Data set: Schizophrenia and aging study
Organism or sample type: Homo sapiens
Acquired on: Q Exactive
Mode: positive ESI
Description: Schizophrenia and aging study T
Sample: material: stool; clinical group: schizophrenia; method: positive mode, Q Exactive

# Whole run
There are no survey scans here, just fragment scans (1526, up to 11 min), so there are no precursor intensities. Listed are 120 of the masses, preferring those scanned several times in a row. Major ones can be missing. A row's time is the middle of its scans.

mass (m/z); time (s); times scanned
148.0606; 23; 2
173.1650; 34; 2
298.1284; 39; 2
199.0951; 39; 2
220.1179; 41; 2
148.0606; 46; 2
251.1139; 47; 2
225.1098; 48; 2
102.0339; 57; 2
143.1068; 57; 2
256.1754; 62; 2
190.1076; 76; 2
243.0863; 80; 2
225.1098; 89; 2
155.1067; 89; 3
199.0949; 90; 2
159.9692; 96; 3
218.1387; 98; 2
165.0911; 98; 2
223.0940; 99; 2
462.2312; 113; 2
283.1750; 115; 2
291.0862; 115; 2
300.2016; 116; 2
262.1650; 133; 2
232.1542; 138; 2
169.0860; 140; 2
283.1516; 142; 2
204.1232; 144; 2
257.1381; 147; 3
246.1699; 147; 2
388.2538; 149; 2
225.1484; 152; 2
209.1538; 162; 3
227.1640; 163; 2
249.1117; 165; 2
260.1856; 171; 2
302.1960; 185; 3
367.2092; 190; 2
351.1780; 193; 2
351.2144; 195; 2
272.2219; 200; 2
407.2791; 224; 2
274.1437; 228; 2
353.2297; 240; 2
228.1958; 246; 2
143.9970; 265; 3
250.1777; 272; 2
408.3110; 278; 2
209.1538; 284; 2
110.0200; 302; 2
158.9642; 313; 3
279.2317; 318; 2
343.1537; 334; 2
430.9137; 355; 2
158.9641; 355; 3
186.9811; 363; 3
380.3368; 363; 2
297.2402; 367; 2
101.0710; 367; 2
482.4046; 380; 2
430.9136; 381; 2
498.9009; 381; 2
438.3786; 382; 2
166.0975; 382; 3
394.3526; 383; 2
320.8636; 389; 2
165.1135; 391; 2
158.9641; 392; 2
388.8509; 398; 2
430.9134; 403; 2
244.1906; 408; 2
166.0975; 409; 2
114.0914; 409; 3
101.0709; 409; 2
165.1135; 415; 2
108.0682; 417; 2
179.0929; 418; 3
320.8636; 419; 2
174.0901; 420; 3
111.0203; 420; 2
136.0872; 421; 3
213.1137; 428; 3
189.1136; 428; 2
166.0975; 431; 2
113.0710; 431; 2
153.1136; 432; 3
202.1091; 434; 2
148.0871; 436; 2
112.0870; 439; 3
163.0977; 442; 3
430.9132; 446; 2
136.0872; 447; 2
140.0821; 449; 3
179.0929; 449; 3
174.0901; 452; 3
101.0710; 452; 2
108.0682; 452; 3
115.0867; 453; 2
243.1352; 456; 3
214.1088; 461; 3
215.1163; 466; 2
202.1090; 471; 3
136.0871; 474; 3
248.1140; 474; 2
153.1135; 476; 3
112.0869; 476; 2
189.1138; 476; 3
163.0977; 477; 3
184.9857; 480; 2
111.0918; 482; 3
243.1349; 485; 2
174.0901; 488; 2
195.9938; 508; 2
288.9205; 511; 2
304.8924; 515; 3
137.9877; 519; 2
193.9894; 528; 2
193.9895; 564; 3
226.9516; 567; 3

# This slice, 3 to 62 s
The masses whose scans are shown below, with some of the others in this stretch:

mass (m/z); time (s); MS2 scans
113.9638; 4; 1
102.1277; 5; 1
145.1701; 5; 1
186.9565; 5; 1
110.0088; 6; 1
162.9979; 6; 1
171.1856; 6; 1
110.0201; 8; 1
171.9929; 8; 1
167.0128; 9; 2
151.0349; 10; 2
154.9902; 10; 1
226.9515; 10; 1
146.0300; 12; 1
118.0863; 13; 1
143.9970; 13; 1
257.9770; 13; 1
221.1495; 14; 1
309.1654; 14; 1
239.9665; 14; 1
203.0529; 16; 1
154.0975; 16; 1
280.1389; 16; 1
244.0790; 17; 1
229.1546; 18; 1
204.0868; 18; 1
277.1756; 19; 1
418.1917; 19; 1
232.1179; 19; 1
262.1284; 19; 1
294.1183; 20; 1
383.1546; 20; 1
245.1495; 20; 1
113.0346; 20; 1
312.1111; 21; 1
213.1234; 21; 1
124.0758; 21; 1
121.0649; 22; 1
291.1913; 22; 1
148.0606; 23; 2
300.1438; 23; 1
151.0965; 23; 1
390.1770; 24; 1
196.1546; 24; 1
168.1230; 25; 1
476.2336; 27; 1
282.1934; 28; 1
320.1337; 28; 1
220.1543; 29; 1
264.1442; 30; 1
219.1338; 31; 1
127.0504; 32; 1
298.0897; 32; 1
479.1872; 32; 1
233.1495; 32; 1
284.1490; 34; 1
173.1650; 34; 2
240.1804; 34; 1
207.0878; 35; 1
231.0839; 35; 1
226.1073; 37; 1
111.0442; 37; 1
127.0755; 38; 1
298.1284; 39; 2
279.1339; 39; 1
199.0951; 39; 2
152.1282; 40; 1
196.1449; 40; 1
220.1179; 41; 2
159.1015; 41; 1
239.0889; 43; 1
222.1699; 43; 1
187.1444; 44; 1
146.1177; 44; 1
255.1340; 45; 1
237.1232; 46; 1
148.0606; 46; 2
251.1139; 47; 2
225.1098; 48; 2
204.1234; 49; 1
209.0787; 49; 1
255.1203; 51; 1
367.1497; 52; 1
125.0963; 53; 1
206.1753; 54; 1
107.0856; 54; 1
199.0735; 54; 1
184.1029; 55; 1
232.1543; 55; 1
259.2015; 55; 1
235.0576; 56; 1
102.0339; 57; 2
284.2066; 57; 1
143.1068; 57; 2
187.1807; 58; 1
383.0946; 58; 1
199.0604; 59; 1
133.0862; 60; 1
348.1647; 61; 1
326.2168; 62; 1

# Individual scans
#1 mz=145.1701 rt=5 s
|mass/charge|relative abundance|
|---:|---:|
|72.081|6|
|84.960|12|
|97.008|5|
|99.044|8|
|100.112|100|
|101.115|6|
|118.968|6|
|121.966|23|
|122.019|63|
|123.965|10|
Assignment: C8H21N2+; most likely C8H20N2 as [M+H]+. No structure assigned. Much of the strong signal is not assigned to this ion.

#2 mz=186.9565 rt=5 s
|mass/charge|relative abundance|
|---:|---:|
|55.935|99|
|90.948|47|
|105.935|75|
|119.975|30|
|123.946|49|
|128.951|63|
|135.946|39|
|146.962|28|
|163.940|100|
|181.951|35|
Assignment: Reads as inorganic or metal-containing ion.

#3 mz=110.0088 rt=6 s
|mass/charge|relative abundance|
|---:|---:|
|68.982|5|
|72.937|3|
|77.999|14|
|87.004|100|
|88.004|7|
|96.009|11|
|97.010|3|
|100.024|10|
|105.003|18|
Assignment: Probably not a sample metabolite as such: magnesium adduct ion, MgC3H4NO2+.

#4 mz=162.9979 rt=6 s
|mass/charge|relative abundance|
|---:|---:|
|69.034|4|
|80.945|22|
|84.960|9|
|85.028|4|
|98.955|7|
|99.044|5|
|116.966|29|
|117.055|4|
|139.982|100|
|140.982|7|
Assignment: Reads as inorganic or metal-containing ion.

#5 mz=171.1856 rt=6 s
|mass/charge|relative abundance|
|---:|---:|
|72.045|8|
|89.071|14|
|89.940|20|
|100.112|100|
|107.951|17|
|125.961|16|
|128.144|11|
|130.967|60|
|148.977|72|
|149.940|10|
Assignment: Composition C10H23N2+; not identified further. This scan alone may not settle the call. Much of the strong signal is not assigned to this ion.

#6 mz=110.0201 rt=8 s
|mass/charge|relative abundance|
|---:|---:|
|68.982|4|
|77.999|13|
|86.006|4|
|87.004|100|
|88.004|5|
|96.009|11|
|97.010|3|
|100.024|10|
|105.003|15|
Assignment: Reads as inorganic or metal-containing ion.

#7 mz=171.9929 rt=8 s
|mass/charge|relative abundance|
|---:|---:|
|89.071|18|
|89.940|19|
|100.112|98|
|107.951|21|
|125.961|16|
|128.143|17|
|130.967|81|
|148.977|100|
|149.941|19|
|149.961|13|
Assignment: Reads as inorganic or metal-containing ion.

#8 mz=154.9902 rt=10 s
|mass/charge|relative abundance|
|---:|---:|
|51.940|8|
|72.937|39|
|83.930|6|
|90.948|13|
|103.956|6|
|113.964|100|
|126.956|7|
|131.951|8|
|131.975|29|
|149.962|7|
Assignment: Reads as inorganic or metal-containing ion.

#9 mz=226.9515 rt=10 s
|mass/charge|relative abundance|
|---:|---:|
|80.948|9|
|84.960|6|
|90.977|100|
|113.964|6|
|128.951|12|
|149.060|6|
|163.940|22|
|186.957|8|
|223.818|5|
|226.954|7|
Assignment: Reads as salt cluster ion.

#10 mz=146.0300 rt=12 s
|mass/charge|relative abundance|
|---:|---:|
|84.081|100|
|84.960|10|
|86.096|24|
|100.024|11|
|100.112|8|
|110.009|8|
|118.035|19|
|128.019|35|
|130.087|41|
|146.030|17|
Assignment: Probably not a sample metabolite as such: magnesium adduct ion, MgC3H8NO4+.

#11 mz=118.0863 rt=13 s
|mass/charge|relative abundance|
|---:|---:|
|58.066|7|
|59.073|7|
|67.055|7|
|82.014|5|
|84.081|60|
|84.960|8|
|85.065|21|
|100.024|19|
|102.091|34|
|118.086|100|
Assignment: Composition C5H12NO2+; not identified further.

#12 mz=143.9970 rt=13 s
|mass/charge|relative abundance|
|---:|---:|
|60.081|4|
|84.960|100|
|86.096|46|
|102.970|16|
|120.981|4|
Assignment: Reads as inorganic or metal-containing ion. This scan alone may not settle the call.

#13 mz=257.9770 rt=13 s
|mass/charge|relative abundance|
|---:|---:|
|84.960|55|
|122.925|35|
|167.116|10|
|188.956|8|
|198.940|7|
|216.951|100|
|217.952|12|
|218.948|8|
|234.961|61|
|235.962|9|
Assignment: Reads as inorganic or metal-containing ion.

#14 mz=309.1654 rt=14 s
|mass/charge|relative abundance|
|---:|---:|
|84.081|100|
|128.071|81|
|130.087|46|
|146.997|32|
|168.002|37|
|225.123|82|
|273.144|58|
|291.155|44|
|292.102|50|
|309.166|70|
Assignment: [M+H]+ of C12H24N2O7; best candidate, uncertain: fructosyl-lysine, NC(CCCCNCC(=O)C(O)C(O)C(O)CO)C(=O)O. Class: Carboxylic acids and derivatives.
Peak assignments: 84.081 C5H10N+ | 128.071 C6H10NO2+ | 130.087 C6H12NO2+ | 225.123 C11H17N2O3+ | 273.144 C12H21N2O5+ loss of 2 H2O | 291.155 C12H23N2O6+ loss of H2O | 309.166 C12H25N2O7+ precursor
Chance of each structure for C12H24N2O7 [M+H]+: fructosyl-lysine, NC(CCCCNCC(=O)C(O)C(O)C(O)CO)C(=O)O: 58% | NC(CCCCNCC1(O)OCC(O)C(O)C1O)C(=O)O: 4% | none of these: 38%

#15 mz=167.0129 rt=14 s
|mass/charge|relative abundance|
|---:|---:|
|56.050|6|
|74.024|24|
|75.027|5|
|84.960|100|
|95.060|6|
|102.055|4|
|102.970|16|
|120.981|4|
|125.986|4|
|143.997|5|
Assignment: Reads as inorganic or metal-containing ion. This scan alone may not settle the call.

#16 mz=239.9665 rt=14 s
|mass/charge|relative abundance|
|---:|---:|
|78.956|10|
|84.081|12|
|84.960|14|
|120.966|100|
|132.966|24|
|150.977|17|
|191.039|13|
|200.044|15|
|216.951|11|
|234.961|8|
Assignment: Reads as inorganic or metal-containing ion. This scan alone may not settle the call.

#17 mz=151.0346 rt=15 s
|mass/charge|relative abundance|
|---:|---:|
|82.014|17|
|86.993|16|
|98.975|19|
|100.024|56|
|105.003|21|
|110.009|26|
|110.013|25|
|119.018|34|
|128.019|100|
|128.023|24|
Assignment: No confident match or formula.

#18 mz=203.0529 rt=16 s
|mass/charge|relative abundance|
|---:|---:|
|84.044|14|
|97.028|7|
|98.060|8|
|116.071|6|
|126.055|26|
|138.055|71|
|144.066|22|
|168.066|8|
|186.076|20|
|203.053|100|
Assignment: Tentative composition C6H12NaO6+. This scan alone may not settle the call. Much of the strong signal is not assigned to this ion.

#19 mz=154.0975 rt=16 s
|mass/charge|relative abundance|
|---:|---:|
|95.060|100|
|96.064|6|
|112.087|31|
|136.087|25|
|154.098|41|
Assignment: Likely N-Acetylhistamine, CC(=O)NCCc1c[nH]cn1 (C7H11N3O, [M+H]+).
Peak assignments: 95.060 C5H7N2+ loss of C2H5NO | 112.087 C5H10N3+ loss of C2H2O | 136.087 C7H10N3+ loss of H2O | 154.098 C7H12N3O+ precursor
Chance of each structure for C7H11N3O [M+H]+: N-Acetylhistamine, CC(=O)NCCc1c[nH]cn1: 88% | none of these: 12%

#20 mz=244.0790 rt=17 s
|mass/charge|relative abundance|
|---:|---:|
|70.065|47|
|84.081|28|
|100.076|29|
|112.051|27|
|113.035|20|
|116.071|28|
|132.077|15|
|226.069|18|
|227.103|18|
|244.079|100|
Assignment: Tentative composition C8H15NNaO6+.
Peak assignments: 70.065 C4H8N+ | 84.081 C5H10N+ | 100.076 C5H10NO+ | 116.071 C5H10NO2+ | 226.069 C8H13NNaO5+ loss of H2O | 244.079 C8H15NNaO6+ precursor
Chance of each structure for C8H15NO6 [M+Na]+: N-acetylglucosamine, CC(=O)NC1C(O)OC(CO)C(O)C1O: 10% | none of these: 90%

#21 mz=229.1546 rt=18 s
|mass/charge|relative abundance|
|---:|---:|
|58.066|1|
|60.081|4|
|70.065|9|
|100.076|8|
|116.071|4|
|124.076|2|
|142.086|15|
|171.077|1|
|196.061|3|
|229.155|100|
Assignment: [M]+ of C11H21N2O3; best candidate, uncertain: Tmap, CC(C(=O)N1CCCC1C(=O)[O-])[N+](C)(C)C. Class: Carboxylic acids and derivatives.
Peak assignments: 58.066 C3H8N+ | 60.081 C3H10N+ | 70.065 C4H8N+ | 100.076 C5H10NO+ | 116.071 C5H10NO2+ | 124.076 C7H10NO+ | 142.086 C7H12NO2+ loss of C4H9NO | 171.077 C7H11N2O3+ loss of C4H10 | 229.155 C11H21N2O3+ precursor
Chance of each structure for C11H20N2O3 [M]+: Tmap, CC(C(=O)N1CCCC1C(=O)[O-])[N+](C)(C)C: 67% | none of these: 33%

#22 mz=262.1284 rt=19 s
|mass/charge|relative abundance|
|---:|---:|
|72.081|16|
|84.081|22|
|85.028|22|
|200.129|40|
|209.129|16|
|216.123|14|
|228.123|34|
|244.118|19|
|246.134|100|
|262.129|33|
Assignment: Composition C11H20NO6+; not identified further. Class: Carboxylic acids and derivatives.
Peak assignments: 72.081 C4H10N+ | 84.081 C5H10N+ | 85.028 C4H5O2+ | 200.129 C10H18NO3+ loss of CH2O3 | 216.123 C10H18NO4+ loss of CH2O2 | 244.118 C11H18NO5+ loss of H2O | 262.129 C11H20NO6+ precursor

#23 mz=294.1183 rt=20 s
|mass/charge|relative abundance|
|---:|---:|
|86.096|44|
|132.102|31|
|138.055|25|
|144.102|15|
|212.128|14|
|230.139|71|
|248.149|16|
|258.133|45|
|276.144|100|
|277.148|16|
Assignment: Tentative composition C11H20NO8+.

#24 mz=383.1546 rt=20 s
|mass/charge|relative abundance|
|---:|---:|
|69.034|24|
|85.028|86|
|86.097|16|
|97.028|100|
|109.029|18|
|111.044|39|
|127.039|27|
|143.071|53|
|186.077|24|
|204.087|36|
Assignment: By mass alone: 143.071 C7H11O3+, 127.039 C6H7O3+, 111.044 C6H7O2+, 109.029 C6H5O2+, 97.028 C5H5O2+, 86.097 C5H12N+, 85.028 C4H5O2+, 69.034 C4H5O+. Commonly read as 86.097 (leucine or isoleucine immonium), though other structures fit.

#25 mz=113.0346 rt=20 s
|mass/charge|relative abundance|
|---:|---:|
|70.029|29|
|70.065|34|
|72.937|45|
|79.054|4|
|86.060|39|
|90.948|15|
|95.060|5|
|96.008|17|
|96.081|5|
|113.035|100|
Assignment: Tentative composition C4H5N2O2+.

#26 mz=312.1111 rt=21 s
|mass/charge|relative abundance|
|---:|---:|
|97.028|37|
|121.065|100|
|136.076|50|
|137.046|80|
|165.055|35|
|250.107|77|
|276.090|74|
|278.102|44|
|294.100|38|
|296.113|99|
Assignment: Neutral losses: H2O to 294.100, 2 H2O to 276.090. By mass alone: 137.046 C5H5N4O+, 136.076 C8H10NO+, 121.065 C8H9O+, 97.028 C5H5O2+. Commonly read as 136.076 (tyrosine immonium), though other structures fit.

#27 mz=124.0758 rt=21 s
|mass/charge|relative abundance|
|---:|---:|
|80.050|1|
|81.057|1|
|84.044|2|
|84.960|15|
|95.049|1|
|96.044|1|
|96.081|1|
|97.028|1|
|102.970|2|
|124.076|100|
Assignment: Composition C7H10NO+; not identified further. This scan alone may not settle the call.

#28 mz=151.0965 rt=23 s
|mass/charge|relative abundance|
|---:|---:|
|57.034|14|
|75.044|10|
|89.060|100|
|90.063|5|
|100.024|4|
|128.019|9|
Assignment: Likely Triethylene glycol, OCCOCCOCCO (C6H14O4, [M+H]+). Class: Organooxygen compounds.
Peak assignments: 57.034 C3H5O+ | 75.044 C3H7O2+ loss of C3H8O2 | 89.060 C4H9O2+ loss of C2H6O2
Chance of each structure for C6H14O4 [M+H]+: Triethylene glycol, OCCOCCOCCO: 78% | none of these: 22%

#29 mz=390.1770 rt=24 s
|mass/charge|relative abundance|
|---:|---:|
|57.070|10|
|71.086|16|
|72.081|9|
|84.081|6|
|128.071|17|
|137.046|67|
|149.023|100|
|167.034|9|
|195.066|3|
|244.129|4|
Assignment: Tentative formulas, best first: C18H24N5O5+ 0.42. By mass alone: 137.046 C5H5N4O+, 128.071 C6H10NO2+, 84.081 C5H10N+, 72.081 C4H10N+, 71.086 C5H11+, 57.070 C4H9+.

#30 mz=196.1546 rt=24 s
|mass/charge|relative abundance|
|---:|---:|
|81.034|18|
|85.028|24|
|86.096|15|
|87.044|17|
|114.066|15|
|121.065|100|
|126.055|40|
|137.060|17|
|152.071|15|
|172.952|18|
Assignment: No confident match or formula.

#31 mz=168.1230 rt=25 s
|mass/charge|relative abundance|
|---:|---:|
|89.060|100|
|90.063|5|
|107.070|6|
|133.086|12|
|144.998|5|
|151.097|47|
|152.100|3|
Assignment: Comes out with scan 28, and the two masses fit one molecule, C6H14O4, as [M+H]+ there and [M+NH4]+ here. Likely Triethylene glycol, OCCOCCOCCO (C6H14O4, [M+NH4]+). Class: Organooxygen compounds.
Peak assignments: 89.060 C4H9O2+ | 107.070 C4H11O3+ loss of C2H7NO | 133.086 C6H13O3+ loss of H2O + NH3 | 151.097 C6H15O4+ loss of NH3
Chance of each structure for C6H14O4 [M+NH4]+: Triethylene glycol, OCCOCCOCCO: 79% | none of these: 21%

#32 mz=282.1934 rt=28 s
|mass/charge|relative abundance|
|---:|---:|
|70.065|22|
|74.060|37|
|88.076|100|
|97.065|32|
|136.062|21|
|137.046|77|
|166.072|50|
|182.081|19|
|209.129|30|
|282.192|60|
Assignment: By mass alone: 166.072 C6H8N5O+, 137.046 C5H5N4O+, 136.062 C5H6N5+, 88.076 C4H10NO+, 74.060 C3H8NO+, 70.065 C4H8N+. Commonly read as 136.062 (protonated adenine), 70.065 (proline immonium), though other structures fit.

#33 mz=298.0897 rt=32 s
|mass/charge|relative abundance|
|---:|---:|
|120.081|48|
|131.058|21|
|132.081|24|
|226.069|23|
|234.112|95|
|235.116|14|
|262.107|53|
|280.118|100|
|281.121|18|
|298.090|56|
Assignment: Composition C11H17NNaO7+; not identified further. This ion alone may not settle the call.

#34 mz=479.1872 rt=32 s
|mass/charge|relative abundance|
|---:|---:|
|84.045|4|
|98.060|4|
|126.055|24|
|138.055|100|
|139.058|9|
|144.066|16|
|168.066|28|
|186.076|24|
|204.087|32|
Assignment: Likely (NAG)(NAM)-None, CC(=O)NC1C(OC2C(CO)OC(O)C(NC(C)=O)C2OC(C)C(=O)O)OC(CO)C(O)C1O or a close isomer (C19H32N2O13, [M+H-H2O]+). Class: Organooxygen compounds.
Peak assignments: 98.060 C5H8NO+ | 126.055 C6H8NO2+ | 138.055 C7H8NO2+ | 144.066 C6H10NO3+ | 168.066 C8H10NO3+ | 186.076 C8H12NO4+ | 204.087 C8H14NO5+
Chance of each structure: (NAG)(NAM)-None, CC(=O)NC1C(OC2C(CO)OC(O)C(NC(C)=O)C2OC(C)C(=O)O)OC(CO)C(O)C1O as [M+H-H2O]+: 48% | (NAG)(anNAM)-None, CC(=O)NC1C(OC2C3COC(O3)C(NC(C)=O)C2OC(C)C(=O)O)OC(CO)C(O)C1O as [M+H]+: 7% | beta-MurNAc-(1->4)-GlcpNAc, CC(=O)NC1C(O)OC(CO)C(OC2OC(CO)C(O)C(OC(C)C(=O)O)C2NC(C)=O)C1O as [M+H-H2O]+: 7% | CC(=O)NC1C(OC(=O)C(C)OC2C(O)C(CO)OC(O)C2NC(C)=O)OC(CO)C(O)C1O as [M+H-H2O]+: 3% | none of these: 35%

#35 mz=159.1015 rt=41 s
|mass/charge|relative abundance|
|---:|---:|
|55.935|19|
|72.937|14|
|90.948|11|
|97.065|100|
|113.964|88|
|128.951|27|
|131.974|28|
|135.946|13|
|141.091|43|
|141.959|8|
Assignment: C8H15O3+; most likely C8H14O3 as [M+H]+. No structure assigned. Much of the strong signal is not assigned to this ion.

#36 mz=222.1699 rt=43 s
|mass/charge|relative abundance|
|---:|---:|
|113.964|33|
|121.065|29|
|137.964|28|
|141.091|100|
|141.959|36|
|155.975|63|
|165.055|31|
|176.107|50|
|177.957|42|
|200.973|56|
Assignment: C10H24NO4+; most likely C10H20O4 as [M+NH4]+. No structure assigned. Much of the strong signal is not assigned to this ion.

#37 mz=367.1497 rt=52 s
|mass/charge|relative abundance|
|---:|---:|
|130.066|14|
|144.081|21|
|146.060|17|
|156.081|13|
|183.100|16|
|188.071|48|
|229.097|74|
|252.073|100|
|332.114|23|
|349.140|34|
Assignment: C17H23N2O7+; most likely C17H22N2O7 as [M+H]+. No structure assigned.
Peak assignments: 130.066 C9H8N+ | 144.081 C10H10N+ | 146.060 C9H8NO+ | 156.081 C11H10N+ | 188.071 C11H10NO2+ | 229.097 C13H13N2O2+ | 332.114 C17H18NO6+ loss of H2O + NH3 | 349.140 C17H21N2O6+ loss of H2O

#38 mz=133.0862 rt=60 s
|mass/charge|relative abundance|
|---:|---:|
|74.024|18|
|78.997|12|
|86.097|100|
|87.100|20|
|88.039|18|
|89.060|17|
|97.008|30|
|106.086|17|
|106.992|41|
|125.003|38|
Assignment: By mass alone: 89.060 C4H9O2+, 88.039 C3H6NO2+, 74.024 C2H4NO2+. Commonly read as 89.060 (polyethylene glycol unit), though other structures fit.

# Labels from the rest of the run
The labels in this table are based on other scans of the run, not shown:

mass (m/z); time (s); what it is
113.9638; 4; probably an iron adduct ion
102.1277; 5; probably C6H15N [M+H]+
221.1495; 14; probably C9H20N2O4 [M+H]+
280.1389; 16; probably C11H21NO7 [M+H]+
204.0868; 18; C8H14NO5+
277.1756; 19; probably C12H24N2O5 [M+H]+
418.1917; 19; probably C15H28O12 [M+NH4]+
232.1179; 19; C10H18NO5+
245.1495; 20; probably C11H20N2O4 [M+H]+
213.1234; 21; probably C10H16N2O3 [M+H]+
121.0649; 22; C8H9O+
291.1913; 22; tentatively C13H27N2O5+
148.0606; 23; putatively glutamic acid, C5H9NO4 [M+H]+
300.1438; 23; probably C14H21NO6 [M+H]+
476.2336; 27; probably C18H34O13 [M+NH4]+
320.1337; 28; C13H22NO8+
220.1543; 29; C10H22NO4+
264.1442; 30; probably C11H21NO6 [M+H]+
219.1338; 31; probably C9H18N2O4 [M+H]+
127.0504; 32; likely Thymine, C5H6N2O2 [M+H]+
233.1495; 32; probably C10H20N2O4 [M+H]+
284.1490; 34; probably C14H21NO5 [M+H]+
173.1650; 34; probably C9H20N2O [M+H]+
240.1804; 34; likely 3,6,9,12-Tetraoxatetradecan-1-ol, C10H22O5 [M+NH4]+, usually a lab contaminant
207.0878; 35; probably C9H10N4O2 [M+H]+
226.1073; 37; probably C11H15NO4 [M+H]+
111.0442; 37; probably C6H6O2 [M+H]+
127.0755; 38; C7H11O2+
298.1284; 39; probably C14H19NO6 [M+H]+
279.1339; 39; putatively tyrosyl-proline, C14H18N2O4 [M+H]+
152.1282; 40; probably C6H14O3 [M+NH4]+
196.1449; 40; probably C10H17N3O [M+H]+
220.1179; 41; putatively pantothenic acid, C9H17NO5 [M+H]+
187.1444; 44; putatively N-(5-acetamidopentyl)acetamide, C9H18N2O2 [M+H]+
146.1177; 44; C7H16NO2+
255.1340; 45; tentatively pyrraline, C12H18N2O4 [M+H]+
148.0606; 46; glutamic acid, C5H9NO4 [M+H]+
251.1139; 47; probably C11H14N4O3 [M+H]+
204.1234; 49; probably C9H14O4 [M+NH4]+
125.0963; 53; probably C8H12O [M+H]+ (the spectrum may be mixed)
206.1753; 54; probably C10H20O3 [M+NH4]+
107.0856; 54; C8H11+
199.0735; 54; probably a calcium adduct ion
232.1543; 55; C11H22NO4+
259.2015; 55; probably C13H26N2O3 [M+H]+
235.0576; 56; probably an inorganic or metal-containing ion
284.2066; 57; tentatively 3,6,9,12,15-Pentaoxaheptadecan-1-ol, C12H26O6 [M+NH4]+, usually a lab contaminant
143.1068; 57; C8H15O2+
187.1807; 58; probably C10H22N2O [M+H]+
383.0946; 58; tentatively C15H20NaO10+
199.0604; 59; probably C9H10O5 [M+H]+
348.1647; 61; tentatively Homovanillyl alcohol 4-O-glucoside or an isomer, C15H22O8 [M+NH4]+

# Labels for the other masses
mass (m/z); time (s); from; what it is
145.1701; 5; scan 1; probably C8H20N2 [M+H]+ (the spectrum may be mixed)
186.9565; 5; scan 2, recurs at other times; probably an inorganic or metal-containing ion (perhaps background, or a peak's tail)
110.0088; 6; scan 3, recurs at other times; probably a magnesium adduct ion (perhaps background, or a peak's tail)
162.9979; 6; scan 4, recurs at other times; probably an inorganic or metal-containing ion (perhaps background, or a peak's tail)
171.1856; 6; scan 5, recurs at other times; probably C10H23N2+ (the spectrum may be mixed) (perhaps background, or a peak's tail)
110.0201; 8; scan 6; probably an inorganic or metal-containing ion
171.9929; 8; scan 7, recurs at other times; probably an inorganic or metal-containing ion (perhaps background, or a peak's tail)
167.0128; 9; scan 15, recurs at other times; probably an inorganic or metal-containing ion (perhaps background, or a peak's tail)
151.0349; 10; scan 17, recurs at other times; unassigned (perhaps background, or a peak's tail)
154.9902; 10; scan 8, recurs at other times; probably an inorganic or metal-containing ion (perhaps background, or a peak's tail)
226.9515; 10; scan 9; probably a salt cluster ion
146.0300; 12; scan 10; probably a magnesium adduct ion
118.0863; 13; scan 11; probably C5H12NO2+
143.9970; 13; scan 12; probably an inorganic or metal-containing ion
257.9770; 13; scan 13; probably an inorganic or metal-containing ion
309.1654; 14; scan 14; tentatively fructosyl-lysine, C12H24N2O7 [M+H]+
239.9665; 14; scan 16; probably an inorganic or metal-containing ion
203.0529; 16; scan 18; tentatively C6H12NaO6+ (the spectrum may be mixed)
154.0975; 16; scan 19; likely N-Acetylhistamine, C7H11N3O [M+H]+
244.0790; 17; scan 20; tentatively C8H15NNaO6+
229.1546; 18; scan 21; tentatively Tmap, C11H21N2O3 [M]+
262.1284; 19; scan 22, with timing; probably [M+H-H2O]+ of the molecule that gives 280.1389 (C11H21NO7)
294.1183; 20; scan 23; tentatively C11H20NO8+
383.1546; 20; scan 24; unassigned
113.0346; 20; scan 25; tentatively C4H5N2O2+
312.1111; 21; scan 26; unassigned
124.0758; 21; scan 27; probably C7H10NO+
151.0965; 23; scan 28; likely Triethylene glycol, C6H14O4 [M+H]+, usually a lab contaminant
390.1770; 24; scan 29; unassigned
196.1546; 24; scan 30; unassigned
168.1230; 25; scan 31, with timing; probably [M+NH4]+ of the molecule that gives 151.0965 (likely Triethylene glycol), usually a lab contaminant
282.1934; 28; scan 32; unassigned
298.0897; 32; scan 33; probably C11H17NNaO7+
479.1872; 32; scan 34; likely (NAG)(NAM)-None or an isomer, C19H32N2O13 [M+H-H2O]+
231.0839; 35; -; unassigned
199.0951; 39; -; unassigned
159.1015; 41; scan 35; probably C8H14O3 [M+H]+ (the spectrum may be mixed)
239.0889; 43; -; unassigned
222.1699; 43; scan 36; probably C10H20O4 [M+NH4]+ (the spectrum may be mixed)
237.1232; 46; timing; probably [M+H-H2O]+ of the molecule that gives 255.1340 (tentatively pyrraline)
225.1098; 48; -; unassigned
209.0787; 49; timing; probably [M+Na]+ of the molecule that gives 204.1234 (C9H14O4)
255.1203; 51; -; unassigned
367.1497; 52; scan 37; probably C17H22N2O7 [M+H]+
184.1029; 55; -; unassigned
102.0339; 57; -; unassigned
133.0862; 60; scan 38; unassigned
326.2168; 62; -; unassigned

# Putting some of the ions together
- At 16 s, 2 masses probably come from one molecule, C11H21NO7: 280.1389 [M+H]+ and 262.1284 [M+H-H2O]+.
- At 23 s, 2 masses probably come from one molecule, likely Triethylene glycol (C6H14O4), usually a lab contaminant: 151.0965 [M+H]+ and 168.1230 [M+NH4]+.
- At 45 s, 2 masses probably come from one molecule, tentatively pyrraline (C12H18N2O4): 255.1340 [M+H]+ and 237.1232 [M+H-H2O]+.
- At 49 s, 2 masses probably come from one molecule, C9H14O4: 204.1234 [M+NH4]+ and 209.0787 [M+Na]+.